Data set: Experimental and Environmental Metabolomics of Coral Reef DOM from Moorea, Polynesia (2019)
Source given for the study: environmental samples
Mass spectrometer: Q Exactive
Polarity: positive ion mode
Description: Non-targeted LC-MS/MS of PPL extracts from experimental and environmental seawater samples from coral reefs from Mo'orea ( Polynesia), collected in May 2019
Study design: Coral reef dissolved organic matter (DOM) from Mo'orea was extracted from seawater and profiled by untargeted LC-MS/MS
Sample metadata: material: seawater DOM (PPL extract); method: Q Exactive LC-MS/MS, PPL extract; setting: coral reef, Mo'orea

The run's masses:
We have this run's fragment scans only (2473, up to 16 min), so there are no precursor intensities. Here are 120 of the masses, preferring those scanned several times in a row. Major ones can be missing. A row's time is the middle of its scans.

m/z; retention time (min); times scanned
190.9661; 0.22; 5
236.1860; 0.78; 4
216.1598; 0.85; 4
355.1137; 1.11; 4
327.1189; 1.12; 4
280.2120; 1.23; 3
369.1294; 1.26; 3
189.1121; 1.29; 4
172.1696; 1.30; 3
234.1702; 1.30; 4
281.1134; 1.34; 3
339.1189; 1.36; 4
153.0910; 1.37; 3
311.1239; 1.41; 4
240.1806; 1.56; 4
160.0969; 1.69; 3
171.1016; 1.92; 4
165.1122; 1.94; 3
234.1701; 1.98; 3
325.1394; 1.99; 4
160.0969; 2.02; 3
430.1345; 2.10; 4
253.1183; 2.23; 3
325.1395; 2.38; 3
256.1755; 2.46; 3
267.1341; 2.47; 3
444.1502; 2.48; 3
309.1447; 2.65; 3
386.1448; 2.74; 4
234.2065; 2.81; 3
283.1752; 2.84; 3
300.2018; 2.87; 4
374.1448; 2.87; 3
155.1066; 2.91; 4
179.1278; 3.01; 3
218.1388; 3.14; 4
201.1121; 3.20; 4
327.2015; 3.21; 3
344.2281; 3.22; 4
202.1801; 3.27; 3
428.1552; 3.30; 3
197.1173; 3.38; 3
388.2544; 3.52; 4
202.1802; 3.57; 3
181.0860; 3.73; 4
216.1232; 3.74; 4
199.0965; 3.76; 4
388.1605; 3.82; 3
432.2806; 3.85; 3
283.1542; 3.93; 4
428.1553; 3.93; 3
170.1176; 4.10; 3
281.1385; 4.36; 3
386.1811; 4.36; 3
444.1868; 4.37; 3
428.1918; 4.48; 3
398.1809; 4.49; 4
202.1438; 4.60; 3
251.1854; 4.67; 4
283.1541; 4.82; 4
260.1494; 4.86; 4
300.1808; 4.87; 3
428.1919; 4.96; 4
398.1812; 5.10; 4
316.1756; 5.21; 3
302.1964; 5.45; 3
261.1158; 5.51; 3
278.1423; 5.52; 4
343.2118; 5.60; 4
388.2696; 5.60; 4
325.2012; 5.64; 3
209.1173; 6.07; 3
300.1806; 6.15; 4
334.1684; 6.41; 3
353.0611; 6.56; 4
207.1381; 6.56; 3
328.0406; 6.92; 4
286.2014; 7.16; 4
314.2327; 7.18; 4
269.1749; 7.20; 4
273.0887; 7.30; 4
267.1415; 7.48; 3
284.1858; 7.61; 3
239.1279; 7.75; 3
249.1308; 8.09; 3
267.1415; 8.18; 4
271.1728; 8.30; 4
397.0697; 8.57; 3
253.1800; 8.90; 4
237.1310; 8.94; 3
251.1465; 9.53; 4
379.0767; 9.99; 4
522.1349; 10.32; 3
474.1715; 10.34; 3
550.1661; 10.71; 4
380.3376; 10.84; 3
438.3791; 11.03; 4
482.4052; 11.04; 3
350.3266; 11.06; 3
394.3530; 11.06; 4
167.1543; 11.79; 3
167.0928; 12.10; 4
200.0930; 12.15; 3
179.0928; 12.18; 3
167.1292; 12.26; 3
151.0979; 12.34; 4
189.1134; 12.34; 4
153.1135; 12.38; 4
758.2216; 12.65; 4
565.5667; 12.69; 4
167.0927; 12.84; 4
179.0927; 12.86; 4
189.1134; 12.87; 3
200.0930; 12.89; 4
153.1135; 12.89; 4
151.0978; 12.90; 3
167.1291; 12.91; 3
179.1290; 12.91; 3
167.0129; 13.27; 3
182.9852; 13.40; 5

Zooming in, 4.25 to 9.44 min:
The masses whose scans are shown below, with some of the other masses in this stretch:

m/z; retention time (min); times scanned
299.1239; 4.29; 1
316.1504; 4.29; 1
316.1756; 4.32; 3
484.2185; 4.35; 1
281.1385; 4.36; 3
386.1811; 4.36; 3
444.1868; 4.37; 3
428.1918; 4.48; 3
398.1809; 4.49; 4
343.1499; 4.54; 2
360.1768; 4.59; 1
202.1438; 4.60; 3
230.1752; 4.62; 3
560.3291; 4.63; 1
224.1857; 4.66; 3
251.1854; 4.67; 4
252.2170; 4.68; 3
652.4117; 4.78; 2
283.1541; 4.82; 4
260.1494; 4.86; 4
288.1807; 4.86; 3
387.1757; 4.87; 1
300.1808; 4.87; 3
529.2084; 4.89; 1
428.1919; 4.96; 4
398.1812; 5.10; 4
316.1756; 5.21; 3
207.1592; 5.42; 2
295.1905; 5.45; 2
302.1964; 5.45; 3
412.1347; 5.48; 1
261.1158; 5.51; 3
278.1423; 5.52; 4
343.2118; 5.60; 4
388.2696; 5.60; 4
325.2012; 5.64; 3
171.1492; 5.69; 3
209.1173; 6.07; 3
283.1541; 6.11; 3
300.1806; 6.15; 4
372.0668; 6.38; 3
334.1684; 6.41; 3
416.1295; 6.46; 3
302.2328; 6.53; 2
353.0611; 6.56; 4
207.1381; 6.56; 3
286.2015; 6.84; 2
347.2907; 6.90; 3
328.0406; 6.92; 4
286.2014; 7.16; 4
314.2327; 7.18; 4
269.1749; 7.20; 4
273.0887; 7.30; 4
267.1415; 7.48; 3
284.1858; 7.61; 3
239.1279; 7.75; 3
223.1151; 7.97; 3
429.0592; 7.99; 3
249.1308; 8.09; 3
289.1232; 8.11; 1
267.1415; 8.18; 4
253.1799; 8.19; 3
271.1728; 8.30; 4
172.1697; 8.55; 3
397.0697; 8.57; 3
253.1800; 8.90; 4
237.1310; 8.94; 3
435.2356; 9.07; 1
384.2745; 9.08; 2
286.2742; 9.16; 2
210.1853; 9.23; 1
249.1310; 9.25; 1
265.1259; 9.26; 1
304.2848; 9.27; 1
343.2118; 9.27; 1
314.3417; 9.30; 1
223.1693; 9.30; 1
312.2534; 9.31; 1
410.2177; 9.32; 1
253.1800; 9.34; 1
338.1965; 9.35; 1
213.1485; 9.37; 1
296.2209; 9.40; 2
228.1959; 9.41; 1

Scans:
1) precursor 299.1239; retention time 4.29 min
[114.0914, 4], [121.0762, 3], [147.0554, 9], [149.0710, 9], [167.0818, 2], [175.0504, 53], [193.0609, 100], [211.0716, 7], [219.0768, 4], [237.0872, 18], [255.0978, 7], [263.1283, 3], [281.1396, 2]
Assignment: Tentatively Cc1ccc(NC(=O)OCCO)cc1NC(=O)OCCO or a related isomer (C13H18N2O6, [M+H]+). Class: Benzene and substituted derivatives.
Possible structures for C13H18N2O6 [M+H]+ (probability): 29% Cc1ccc(NC(=O)OCCO)cc1NC(=O)OCCO; 71% not listed
Assigned peaks: 114.0914: C6H12NO+; 147.0554: C8H7N2O+; 149.0710: C8H9N2O+; 193.0609: C9H9N2O3+; 211.0716: C9H11N2O4+; 219.0768: C11H11N2O3+; 237.0872: C11H13N2O4+; 255.0978: C11H15N2O5+

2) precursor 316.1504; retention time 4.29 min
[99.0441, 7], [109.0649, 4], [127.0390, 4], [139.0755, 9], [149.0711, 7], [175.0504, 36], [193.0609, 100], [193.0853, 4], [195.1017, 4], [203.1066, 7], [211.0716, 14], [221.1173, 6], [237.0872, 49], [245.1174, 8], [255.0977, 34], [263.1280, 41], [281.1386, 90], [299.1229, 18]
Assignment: Elutes with scan 1, and together they fit one molecule, C13H18N2O6, as [M+H]+ there and [M+NH4]+ here. The ion is then C13H22N3O6+.

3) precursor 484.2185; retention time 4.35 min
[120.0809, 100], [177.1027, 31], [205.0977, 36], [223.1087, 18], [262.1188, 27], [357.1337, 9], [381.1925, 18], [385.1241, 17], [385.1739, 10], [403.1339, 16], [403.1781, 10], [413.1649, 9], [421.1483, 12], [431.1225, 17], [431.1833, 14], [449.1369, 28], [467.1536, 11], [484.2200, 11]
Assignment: C24H30N5O6+; most likely C24H29N5O6 as [M+H]+. No structure assigned. Class: Polypeptides.
Assigned peaks: 120.0809: C8H10N+; 177.1027: C10H13N2O+; 205.0977: C11H13N2O2+; 223.1087: C11H15N2O3+; 262.1188: C13H16N3O3+; 381.1925: C21H25N4O3+; 385.1739: C19H23N5O4+•; 403.1781: C23H23N4O3+; 484.2200: precursor

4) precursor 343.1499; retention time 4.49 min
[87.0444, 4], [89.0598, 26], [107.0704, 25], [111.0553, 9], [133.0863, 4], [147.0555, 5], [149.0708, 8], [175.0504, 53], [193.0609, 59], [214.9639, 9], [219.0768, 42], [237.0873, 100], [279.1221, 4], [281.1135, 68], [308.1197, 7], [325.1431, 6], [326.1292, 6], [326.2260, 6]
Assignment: C15H23N2O7+; most likely C15H22N2O7 as [M+H]+. No structure assigned. Class: Benzene and substituted derivatives.
Assigned peaks: 87.0444: C4H7O2+; 89.0598: C4H9O2+; 107.0704: C4H11O3+; 111.0553: C5H7N2O+; 133.0863: C6H13O3+; 147.0555: C8H7N2O+; 149.0708: C8H9N2O+; 175.0504: C9H7N2O2+; 193.0609: C9H9N2O3+; 237.0873: C11H13N2O4+; 281.1135: C13H17N2O5+

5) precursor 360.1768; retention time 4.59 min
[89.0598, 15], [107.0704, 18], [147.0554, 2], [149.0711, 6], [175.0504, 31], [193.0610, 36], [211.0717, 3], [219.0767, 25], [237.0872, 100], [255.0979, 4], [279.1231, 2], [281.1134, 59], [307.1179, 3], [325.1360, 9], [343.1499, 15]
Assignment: Elutes with scan 4, and together they fit one molecule, C15H22N2O7, as [M+H]+ there and [M+NH4]+ here. So this ion is probably C15H26N3O7+.
Assigned peaks: 89.0598: C4H9O2+; 107.0704: C4H11O3+; 149.0711: C8H9N2O+; 175.0504: C9H7N2O2+; 193.0610: C9H9N2O3+; 281.1134: C13H17N2O5+; 343.1499: C15H23N2O7+

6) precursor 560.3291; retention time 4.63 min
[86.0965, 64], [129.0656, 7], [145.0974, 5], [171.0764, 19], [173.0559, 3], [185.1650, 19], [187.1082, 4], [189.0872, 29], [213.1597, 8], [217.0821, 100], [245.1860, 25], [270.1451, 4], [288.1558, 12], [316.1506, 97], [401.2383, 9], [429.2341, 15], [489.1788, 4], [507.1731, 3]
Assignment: C25H46N5O9+; most likely C25H45N5O9 as [M+H]+. No structure assigned. Class: Carboxylic acids and derivatives.
Assigned peaks: 86.0965: C5H12N+; 129.0656: C5H9N2O2+; 145.0974: C6H13N2O2+; 171.0764: C7H11N2O3+; 185.1650: C10H21N2O+; 189.0872: C7H13N2O4+; 213.1597: C11H21N2O2+; 217.0821: C8H13N2O5+; 245.1860: C12H25N2O3+; 288.1558: C12H22N3O5+; 316.1506: C13H22N3O6+; 429.2341: C19H33N4O7+

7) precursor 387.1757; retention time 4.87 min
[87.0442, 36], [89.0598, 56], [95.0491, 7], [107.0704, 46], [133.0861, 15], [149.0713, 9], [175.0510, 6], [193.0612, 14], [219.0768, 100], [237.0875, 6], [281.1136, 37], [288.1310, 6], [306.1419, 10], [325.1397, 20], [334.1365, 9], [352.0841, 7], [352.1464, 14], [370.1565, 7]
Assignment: Composition C17H27N2O8+; not identified further. Class: Benzene and substituted derivatives.
Assigned peaks: 87.0442: C4H7O2+; 89.0598: C4H9O2+; 95.0491: C6H7O+; 107.0704: C4H11O3+; 133.0861: C6H13O3+; 149.0713: C8H9N2O+; 175.0510: C9H7N2O2+; 193.0612: C9H9N2O3+; 237.0875: C11H13N2O4+; 281.1136: C13H17N2O5+; 325.1397: C15H21N2O6+

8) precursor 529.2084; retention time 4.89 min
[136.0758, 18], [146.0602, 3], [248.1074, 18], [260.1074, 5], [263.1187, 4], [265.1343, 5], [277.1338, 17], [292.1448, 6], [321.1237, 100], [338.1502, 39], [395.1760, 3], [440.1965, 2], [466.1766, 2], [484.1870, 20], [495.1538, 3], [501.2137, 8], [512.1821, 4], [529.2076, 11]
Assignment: C29H29N4O6+; most likely C29H28N4O6 as [M+H]+. No structure assigned. Class: Carboxylic acids and derivatives.
Possible structures for C29H28N4O6 [M+H]+ (probability): 7% NC1Cc2ccc(O)c(c2)-c2ccc3[nH]cc(c3c2)CC(C(=O)O)NC(=O)C(Cc2ccc(O)cc2)NC1=O (in silico); 5% NC1Cc2ccc(O)c(c2)-n2cc(c3ccccc32)CC(C(=O)O)NC(=O)C(Cc2ccc(O)cc2)NC1=O; 88% not listed
Assigned peaks: 136.0758: C8H10NO+; 248.1074: C17H14NO+; 260.1074: C18H14NO+; 265.1343: C17H17N2O+; 277.1338: C18H17N2O+; 292.1448: C18H18N3O+; 321.1237: C19H17N2O3+; 338.1502: C19H20N3O3+; 484.1870: C28H26N3O5+; 501.2137: C28H29N4O5+; 529.2076: precursor

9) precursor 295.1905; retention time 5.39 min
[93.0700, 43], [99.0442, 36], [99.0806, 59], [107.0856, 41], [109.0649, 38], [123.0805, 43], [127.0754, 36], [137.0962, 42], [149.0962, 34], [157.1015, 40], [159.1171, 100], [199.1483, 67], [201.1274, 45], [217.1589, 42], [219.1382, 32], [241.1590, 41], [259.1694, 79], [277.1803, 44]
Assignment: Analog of Verrucarol (CC1=CC2OC3CC(O)C(C)(C2(CO)CC1)C31CO1); mass difference +28.0313, +C2H4. That gives C17H26O4 ([M+H]+). Treat the relationship as a lead only.
Assigned peaks: 93.0700: C7H9+; 107.0856: C8H11+; 109.0649: C7H9O+; 123.0805: C8H11O+; 127.0754: C7H11O2+; 137.0962: C9H13O+; 149.0962: C10H13O+; 157.1015: C12H13+; 159.1171: C12H15+; 199.1483: C15H19+; 201.1274: C14H17O+; 217.1589: C15H21O+; 219.1382: C14H19O2+; 241.1590: C17H21O+; 259.1694: C17H23O2+; 277.1803: C17H25O3+

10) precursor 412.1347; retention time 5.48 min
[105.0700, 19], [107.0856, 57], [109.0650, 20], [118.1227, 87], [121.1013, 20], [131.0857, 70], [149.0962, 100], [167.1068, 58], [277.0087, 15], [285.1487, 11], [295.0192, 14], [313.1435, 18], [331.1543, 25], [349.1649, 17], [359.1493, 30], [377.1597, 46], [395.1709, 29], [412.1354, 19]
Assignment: By mass alone: 167.1068 C10H15O2+, 149.0962 C10H13O+, 131.0857 C10H11+, 121.1013 C9H13+, 118.1227 C6H16NO+, 109.0650 C7H9O+, 107.0856 C8H11+, 105.0700 C8H9+.

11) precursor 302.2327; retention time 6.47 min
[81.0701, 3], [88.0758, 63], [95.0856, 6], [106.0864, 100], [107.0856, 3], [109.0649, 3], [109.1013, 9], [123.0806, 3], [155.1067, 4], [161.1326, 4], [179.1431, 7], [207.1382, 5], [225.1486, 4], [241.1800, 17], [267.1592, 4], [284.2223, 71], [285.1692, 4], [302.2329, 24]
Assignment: Level 3: related to the [M+H]+ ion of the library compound, O=C(CCCCCCCCCO)N(CCO)CCO, with +C2H2 (+26.0157 Da). Ion C16H32NO4+, neutral C16H31NO4. Treat the relationship as a lead only.
Assigned peaks: 81.0701: C6H9+; 88.0758: C4H10NO+; 95.0856: C7H11+; 106.0864: C4H12NO2+; 107.0856: C8H11+; 109.1013: C8H13+; 123.0806: C8H11O+; 161.1326: C12H17+; 241.1800: C14H25O3+; 284.2223: C16H30NO3+; 302.2329: precursor

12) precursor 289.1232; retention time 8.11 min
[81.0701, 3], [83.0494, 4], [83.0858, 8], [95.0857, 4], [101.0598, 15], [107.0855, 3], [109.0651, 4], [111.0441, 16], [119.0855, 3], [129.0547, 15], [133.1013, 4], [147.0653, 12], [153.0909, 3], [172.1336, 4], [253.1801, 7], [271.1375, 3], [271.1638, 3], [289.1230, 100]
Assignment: Composition C15H22NaO2S+; not identified further. This ion alone may not settle the call.
Assigned peaks: 81.0701: C6H9+; 83.0494: C5H7O+; 83.0858: C6H11+; 95.0857: C7H11+; 101.0598: C5H9O2+; 107.0855: C8H11+; 109.0651: C7H9O+; 111.0441: C6H7O2+; 119.0855: C9H11+; 133.1013: C10H13+; 153.0909: C9H13O2+; 289.1230: precursor

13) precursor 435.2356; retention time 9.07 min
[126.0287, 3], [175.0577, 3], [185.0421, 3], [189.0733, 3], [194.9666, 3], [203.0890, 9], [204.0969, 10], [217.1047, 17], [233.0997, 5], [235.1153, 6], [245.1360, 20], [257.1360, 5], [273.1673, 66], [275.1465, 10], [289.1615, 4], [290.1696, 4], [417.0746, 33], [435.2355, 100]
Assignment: Best ion formula, uncertain: C22H36NaO7+. This ion alone may not settle the call.
Assigned peaks: 175.0577: C5H12NaO5+; 185.0421: C6H10NaO5+; 189.0733: C6H14NaO5+; 203.0890: C7H16NaO5+; 217.1047: C8H18NaO5+; 233.0997: C8H18NaO6+; 245.1360: C10H22NaO5+; 257.1360: C11H22NaO5+; 273.1673: C12H26NaO5+; 275.1465: C11H24NaO6+; 289.1615: C12H26NaO6+; 435.2355: precursor

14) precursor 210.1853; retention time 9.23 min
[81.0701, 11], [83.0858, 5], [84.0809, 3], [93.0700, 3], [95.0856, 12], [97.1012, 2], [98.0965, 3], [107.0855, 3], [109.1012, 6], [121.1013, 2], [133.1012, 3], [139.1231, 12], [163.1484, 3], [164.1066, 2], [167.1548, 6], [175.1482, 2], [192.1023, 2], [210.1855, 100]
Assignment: Composition C13H24NO+; not identified further.
Assigned peaks: 81.0701: C6H9+; 83.0858: C6H11+; 84.0809: C5H10N+; 93.0700: C7H9+; 95.0856: C7H11+; 97.1012: C7H13+; 98.0965: C6H12N+; 107.0855: C8H11+; 109.1012: C8H13+; 121.1013: C9H13+; 133.1012: C10H13+; 163.1484: C12H19+; 175.1482: C13H19+; 210.1855: precursor

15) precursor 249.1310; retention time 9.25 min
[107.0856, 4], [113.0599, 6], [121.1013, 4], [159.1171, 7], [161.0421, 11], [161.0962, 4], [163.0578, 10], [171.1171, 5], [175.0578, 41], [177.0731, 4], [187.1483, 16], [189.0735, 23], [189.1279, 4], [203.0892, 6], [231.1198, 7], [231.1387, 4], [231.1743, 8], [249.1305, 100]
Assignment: Best ion formula, uncertain: C15H21OS+.
Assigned peaks: 107.0856: C8H11+; 121.1013: C9H13+; 159.1171: C12H15+; 161.0421: C10H9S+; 161.0962: C11H13O+; 163.0578: C10H11S+; 171.1171: C13H15+; 175.0578: C11H11S+; 177.0731: C11H13S+; 187.1483: C14H19+; 189.0735: C12H13S+; 189.1279: C13H17O+; 203.0892: C13H15S+; 231.1198: C15H19S+; 249.1305: precursor

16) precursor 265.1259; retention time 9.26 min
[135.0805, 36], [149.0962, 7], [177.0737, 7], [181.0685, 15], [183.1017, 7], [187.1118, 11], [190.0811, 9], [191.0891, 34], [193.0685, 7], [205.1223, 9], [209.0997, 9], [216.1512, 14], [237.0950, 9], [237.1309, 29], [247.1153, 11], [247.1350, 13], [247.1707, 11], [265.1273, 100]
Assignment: Best ion formula, uncertain: C15H21O2S+.
Assigned peaks: 135.0805: C9H11O+; 149.0962: C10H13O+; 177.0737: C11H13S+; 181.0685: C10H13OS+; 187.1118: C13H15O+; 190.0811: C12H14S+•; 191.0891: C12H15S+; 193.0685: C11H13OS+; 205.1223: C13H17O2+; 209.0997: C12H17OS+; 216.1512: C15H20O+•; 237.0950: C13H17O2S+; 237.1309: C14H21OS+; 247.1153: C15H19OS+; 265.1273: precursor

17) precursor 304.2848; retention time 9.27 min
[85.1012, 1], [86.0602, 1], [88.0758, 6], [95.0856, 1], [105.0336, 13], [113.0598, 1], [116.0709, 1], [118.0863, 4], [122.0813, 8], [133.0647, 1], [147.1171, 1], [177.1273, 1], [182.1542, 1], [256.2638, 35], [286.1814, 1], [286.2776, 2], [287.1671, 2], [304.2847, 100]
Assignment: Best ion formula, uncertain: C17H38NO3+.
Assigned peaks: 88.0758: C4H10NO+; 118.0863: C5H12NO2+; 122.0813: C4H12NO3+; 256.2638: C16H34NO+; 304.2847: precursor

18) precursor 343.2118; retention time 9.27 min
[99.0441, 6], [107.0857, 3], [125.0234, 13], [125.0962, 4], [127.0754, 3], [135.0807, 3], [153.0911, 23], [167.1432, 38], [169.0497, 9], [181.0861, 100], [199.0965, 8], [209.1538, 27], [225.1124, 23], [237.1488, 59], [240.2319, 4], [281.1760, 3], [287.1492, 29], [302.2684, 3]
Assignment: C18H31O6+; most likely C18H30O6 as [M+H]+. No structure assigned.
Assigned peaks: 99.0441: C5H7O2+; 125.0234: C6H5O3+; 125.0962: C8H13O+; 153.0911: C9H13O2+; 167.1432: C11H19O+; 169.0497: C8H9O4+; 181.0861: C10H13O3+; 199.0965: C10H15O4+; 209.1538: C13H21O2+; 225.1124: C12H17O4+; 237.1488: C14H21O3+; 287.1492: C14H23O6+

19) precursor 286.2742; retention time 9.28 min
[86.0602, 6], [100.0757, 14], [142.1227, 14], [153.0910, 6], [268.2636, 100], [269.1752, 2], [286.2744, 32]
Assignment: C17H36NO2+; most likely C17H35NO2 as [M+H]+. No structure assigned.
Assigned peaks: 86.0602: C4H8NO+; 100.0757: C5H10NO+; 142.1227: C8H16NO+; 268.2636: C17H34NO+; 286.2744: precursor

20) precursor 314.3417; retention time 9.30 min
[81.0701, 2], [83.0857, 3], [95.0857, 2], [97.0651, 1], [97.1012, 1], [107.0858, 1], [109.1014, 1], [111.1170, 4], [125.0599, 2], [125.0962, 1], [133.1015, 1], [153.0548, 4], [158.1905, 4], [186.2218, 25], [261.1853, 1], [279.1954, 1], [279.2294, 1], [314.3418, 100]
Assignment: Best ion formula, uncertain: C20H44NO+.
Assigned peaks: 81.0701: C6H9+; 83.0857: C6H11+; 95.0857: C7H11+; 97.1012: C7H13+; 109.1014: C8H13+; 111.1170: C8H15+; 158.1905: C10H24N+; 186.2218: C12H28N+; 314.3418: precursor

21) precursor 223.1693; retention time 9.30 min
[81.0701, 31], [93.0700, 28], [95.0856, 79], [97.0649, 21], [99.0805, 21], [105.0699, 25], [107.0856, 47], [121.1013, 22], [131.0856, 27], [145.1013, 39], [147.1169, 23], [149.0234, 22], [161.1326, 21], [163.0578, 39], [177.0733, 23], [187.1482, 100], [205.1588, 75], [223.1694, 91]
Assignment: Composition C14H23O2+; not identified further.
Assigned peaks: 81.0701: C6H9+; 93.0700: C7H9+; 95.0856: C7H11+; 97.0649: C6H9O+; 99.0805: C6H11O+; 105.0699: C8H9+; 107.0856: C8H11+; 121.1013: C9H13+; 145.1013: C11H13+; 147.1169: C11H15+; 161.1326: C12H17+; 187.1482: C14H19+; 205.1588: C14H21O+; 223.1694: precursor

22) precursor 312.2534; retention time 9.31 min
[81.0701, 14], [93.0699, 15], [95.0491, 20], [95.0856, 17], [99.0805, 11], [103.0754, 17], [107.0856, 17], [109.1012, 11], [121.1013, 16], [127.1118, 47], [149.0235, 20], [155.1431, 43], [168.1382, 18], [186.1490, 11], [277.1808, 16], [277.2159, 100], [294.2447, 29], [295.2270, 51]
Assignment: Composition C18H34NO3+; not identified further.
Assigned peaks: 81.0701: C6H9+; 93.0699: C7H9+; 95.0491: C6H7O+; 95.0856: C7H11+; 99.0805: C6H11O+; 103.0754: C5H11O2+; 107.0856: C8H11+; 109.1012: C8H13+; 121.1013: C9H13+; 127.1118: C8H15O+; 155.1431: C10H19O+; 168.1382: C10H18NO+; 186.1490: C10H20NO2+; 277.2159: C18H29O2+; 295.2270: C18H31O3+

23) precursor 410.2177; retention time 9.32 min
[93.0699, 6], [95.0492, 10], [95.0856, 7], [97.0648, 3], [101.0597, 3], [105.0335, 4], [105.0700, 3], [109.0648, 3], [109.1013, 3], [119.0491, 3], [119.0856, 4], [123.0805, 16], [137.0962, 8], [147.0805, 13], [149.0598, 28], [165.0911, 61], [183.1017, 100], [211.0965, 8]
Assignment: C21H32NO7+; most likely C21H28O7 as [M+NH4]+. No structure assigned.
Assigned peaks: 93.0699: C7H9+; 95.0492: C6H7O+; 95.0856: C7H11+; 119.0856: C9H11+; 123.0805: C8H11O+; 137.0962: C9H13O+; 147.0805: C10H11O+; 149.0598: C9H9O2+; 165.0911: C10H13O2+; 183.1017: C10H15O3+; 211.0965: C11H15O4+

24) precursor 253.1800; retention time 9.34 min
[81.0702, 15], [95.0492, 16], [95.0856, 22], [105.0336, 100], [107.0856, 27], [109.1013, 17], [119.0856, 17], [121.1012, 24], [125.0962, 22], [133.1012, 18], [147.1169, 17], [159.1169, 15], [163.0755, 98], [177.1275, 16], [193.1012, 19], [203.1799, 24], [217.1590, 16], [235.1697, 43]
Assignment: C15H25O3+; most likely C15H24O3 as [M+H]+. No structure assigned.
Assigned peaks: 81.0702: C6H9+; 95.0492: C6H7O+; 95.0856: C7H11+; 105.0336: C7H5O+; 107.0856: C8H11+; 109.1013: C8H13+; 119.0856: C9H11+; 121.1012: C9H13+; 125.0962: C8H13O+; 133.1012: C10H13+; 147.1169: C11H15+; 159.1169: C12H15+; 177.1275: C12H17O+; 217.1590: C15H21O+; 235.1697: C15H23O2+

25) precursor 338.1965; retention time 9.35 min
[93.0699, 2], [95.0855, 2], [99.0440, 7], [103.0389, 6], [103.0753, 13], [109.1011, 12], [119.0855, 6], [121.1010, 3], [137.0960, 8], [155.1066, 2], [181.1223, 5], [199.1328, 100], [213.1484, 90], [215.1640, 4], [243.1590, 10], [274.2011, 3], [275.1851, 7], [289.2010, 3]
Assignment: Best ion formula, uncertain: C18H28NO5+.
Assigned peaks: 99.0440: C5H7O2+; 103.0389: C4H7O3+; 103.0753: C5H11O2+; 109.1011: C8H13+; 119.0855: C9H11+; 137.0960: C9H13O+; 181.1223: C11H17O2+; 199.1328: C11H19O3+; 213.1484: C12H21O3+; 243.1590: C13H23O4+

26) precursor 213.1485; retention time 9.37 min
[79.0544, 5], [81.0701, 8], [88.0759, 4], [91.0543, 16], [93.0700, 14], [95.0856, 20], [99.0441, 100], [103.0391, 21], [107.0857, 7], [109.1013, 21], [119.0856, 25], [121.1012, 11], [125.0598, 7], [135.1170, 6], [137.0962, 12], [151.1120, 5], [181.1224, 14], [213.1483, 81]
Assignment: Composition C12H21O3+; not identified further.
Assigned peaks: 79.0544: C6H7+; 81.0701: C6H9+; 91.0543: C7H7+; 93.0700: C7H9+; 95.0856: C7H11+; 99.0441: C5H7O2+; 103.0391: C4H7O3+; 107.0857: C8H11+; 109.1013: C8H13+; 119.0856: C9H11+; 121.1012: C9H13+; 125.0598: C7H9O2+; 135.1170: C10H15+; 137.0962: C9H13O+; 151.1120: C10H15O+; 181.1224: C11H17O2+; 213.1483: precursor

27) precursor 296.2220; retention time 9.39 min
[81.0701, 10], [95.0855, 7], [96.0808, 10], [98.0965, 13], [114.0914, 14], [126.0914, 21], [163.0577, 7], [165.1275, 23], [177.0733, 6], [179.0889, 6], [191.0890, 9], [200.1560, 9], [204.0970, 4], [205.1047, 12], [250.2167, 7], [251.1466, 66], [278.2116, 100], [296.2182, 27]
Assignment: Composition C17H30NO3+; not identified further.
Assigned peaks: 81.0701: C6H9+; 95.0855: C7H11+; 96.0808: C6H10N+; 98.0965: C6H12N+; 114.0914: C6H12NO+; 126.0914: C7H12NO+; 165.1275: C11H17O+; 250.2167: C16H28NO+; 278.2116: C17H28NO2+

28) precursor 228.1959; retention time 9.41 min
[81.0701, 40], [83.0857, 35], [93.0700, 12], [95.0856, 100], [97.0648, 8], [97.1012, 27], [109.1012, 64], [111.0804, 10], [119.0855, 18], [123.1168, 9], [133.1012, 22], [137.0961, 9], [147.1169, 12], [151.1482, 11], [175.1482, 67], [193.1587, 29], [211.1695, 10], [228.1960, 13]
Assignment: Composition C13H26NO2+; not identified further. Class: Fatty Acyls.
Assigned peaks: 81.0701: C6H9+; 83.0857: C6H11+; 93.0700: C7H9+; 95.0856: C7H11+; 97.0648: C6H9O+; 97.1012: C7H13+; 109.1012: C8H13+; 111.0804: C7H11O+; 119.0855: C9H11+; 123.1168: C9H15+; 133.1012: C10H13+; 147.1169: C11H15+; 151.1482: C11H19+; 175.1482: C13H19+; 193.1587: C13H21O+; 211.1695: C13H23O2+; 228.1960: precursor

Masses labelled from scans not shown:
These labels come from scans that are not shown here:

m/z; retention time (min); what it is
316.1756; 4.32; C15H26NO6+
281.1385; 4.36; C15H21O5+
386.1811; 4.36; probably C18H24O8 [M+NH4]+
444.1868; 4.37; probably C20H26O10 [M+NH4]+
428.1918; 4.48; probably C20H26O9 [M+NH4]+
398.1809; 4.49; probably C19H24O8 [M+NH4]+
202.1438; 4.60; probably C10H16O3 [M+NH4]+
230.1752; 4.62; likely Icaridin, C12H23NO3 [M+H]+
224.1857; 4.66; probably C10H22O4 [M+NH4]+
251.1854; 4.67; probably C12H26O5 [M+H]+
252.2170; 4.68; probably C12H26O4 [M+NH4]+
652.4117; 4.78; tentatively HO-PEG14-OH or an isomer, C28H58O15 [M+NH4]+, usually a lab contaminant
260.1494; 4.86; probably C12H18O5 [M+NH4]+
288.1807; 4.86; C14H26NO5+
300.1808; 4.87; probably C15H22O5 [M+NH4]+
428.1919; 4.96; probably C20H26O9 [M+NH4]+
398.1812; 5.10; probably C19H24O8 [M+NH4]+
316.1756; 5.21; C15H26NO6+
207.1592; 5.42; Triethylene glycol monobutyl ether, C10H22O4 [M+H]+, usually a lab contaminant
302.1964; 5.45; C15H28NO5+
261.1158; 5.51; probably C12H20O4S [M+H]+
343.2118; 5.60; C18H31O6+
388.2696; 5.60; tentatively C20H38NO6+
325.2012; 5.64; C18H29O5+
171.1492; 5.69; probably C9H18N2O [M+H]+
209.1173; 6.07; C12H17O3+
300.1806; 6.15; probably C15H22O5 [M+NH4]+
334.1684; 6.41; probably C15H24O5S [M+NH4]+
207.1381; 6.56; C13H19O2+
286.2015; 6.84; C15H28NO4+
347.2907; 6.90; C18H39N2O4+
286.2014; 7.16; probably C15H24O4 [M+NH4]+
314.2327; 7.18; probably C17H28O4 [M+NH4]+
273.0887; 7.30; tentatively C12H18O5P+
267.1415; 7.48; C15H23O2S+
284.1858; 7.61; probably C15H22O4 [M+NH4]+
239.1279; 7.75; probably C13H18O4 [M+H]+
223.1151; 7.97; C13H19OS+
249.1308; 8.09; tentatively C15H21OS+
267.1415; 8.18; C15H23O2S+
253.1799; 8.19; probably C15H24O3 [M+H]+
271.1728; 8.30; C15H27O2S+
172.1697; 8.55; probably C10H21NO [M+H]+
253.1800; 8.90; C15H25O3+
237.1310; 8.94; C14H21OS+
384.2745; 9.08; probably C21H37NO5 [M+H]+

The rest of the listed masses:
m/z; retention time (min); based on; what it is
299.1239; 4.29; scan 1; tentatively Cc1ccc(NC(=O)OCCO)cc1NC(=O)OCCO or an isomer, C13H18N2O6 [M+H]+, usually a lab contaminant
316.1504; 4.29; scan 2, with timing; probably [M+NH4]+ of the molecule that gives 299.1239 (tentatively Cc1ccc(NC(=O)OCCO)cc1NC(=O)OCCO or an isomer), usually a lab contaminant
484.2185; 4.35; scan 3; probably C24H29N5O6 [M+H]+
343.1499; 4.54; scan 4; probably C15H22N2O7 [M+H]+
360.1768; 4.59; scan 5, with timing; probably [M+NH4]+ of the molecule that gives 343.1499 (C15H22N2O7)
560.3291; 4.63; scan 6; probably C25H45N5O9 [M+H]+
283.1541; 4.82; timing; probably [M+H]+ of the molecule that gives 300.1808 (C15H22O5)
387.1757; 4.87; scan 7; C17H27N2O8+
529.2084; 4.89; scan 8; probably C29H28N4O6 [M+H]+
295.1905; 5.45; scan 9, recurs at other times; probably C17H26O4 [M+H]+ (perhaps background, or a peak's tail)
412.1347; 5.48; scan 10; not assigned
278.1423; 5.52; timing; probably [M+NH4]+ of the molecule that gives 261.1158 (C12H20O4S)
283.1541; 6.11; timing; probably [M+H]+ of the molecule that gives 300.1806 (C15H22O5)
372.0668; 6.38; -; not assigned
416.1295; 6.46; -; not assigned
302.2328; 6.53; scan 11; probably C16H31NO4 [M+H]+
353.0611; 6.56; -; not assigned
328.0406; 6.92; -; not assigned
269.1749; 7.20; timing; probably [M+H]+ of the molecule that gives 286.2014 (C15H24O4)
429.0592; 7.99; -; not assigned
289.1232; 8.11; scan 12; probably C15H22NaO2S+
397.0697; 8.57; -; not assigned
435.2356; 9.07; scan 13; tentatively C22H36NaO7+
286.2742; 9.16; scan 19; probably C17H35NO2 [M+H]+
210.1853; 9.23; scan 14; C13H24NO+
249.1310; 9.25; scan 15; tentatively C15H21OS+
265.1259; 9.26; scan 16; tentatively C15H21O2S+
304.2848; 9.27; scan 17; tentatively C17H38NO3+
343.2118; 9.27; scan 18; probably C18H30O6 [M+H]+
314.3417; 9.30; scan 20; tentatively C20H44NO+
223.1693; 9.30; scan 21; C14H23O2+
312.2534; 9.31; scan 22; C18H34NO3+
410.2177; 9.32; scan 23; probably C21H28O7 [M+NH4]+
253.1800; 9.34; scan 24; probably C15H24O3 [M+H]+
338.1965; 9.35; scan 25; tentatively C18H28NO5+
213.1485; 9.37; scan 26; C12H21O3+
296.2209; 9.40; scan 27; C17H30NO3+
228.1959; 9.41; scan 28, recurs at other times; C13H26NO2+ (perhaps background, or a peak's tail)

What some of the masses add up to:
- At 4.29 min, 2 masses probably come from one molecule, tentatively Cc1ccc(NC(=O)OCCO)cc1NC(=O)OCCO or an isomer (C13H18N2O6), usually a lab contaminant: 299.1239 [M+H]+ and 316.1504 [M+NH4]+.
- At 4.54 min, 2 masses probably come from one molecule, C15H22N2O7: 343.1499 [M+H]+ and 360.1768 [M+NH4]+.
- At 4.87 min, 2 masses probably come from one molecule, C15H22O5: 300.1808 [M+NH4]+ and 283.1541 [M+H]+.
- At 5.51 min, 2 masses probably come from one molecule, C12H20O4S: 261.1158 [M+H]+ and 278.1423 [M+NH4]+.
- At 6.15 min, 2 masses probably come from one molecule, C15H22O5: 300.1806 [M+NH4]+ and 283.1541 [M+H]+.
- At 7.16 min, 2 masses probably come from one molecule, C15H24O4: 286.2014 [M+NH4]+ and 269.1749 [M+H]+.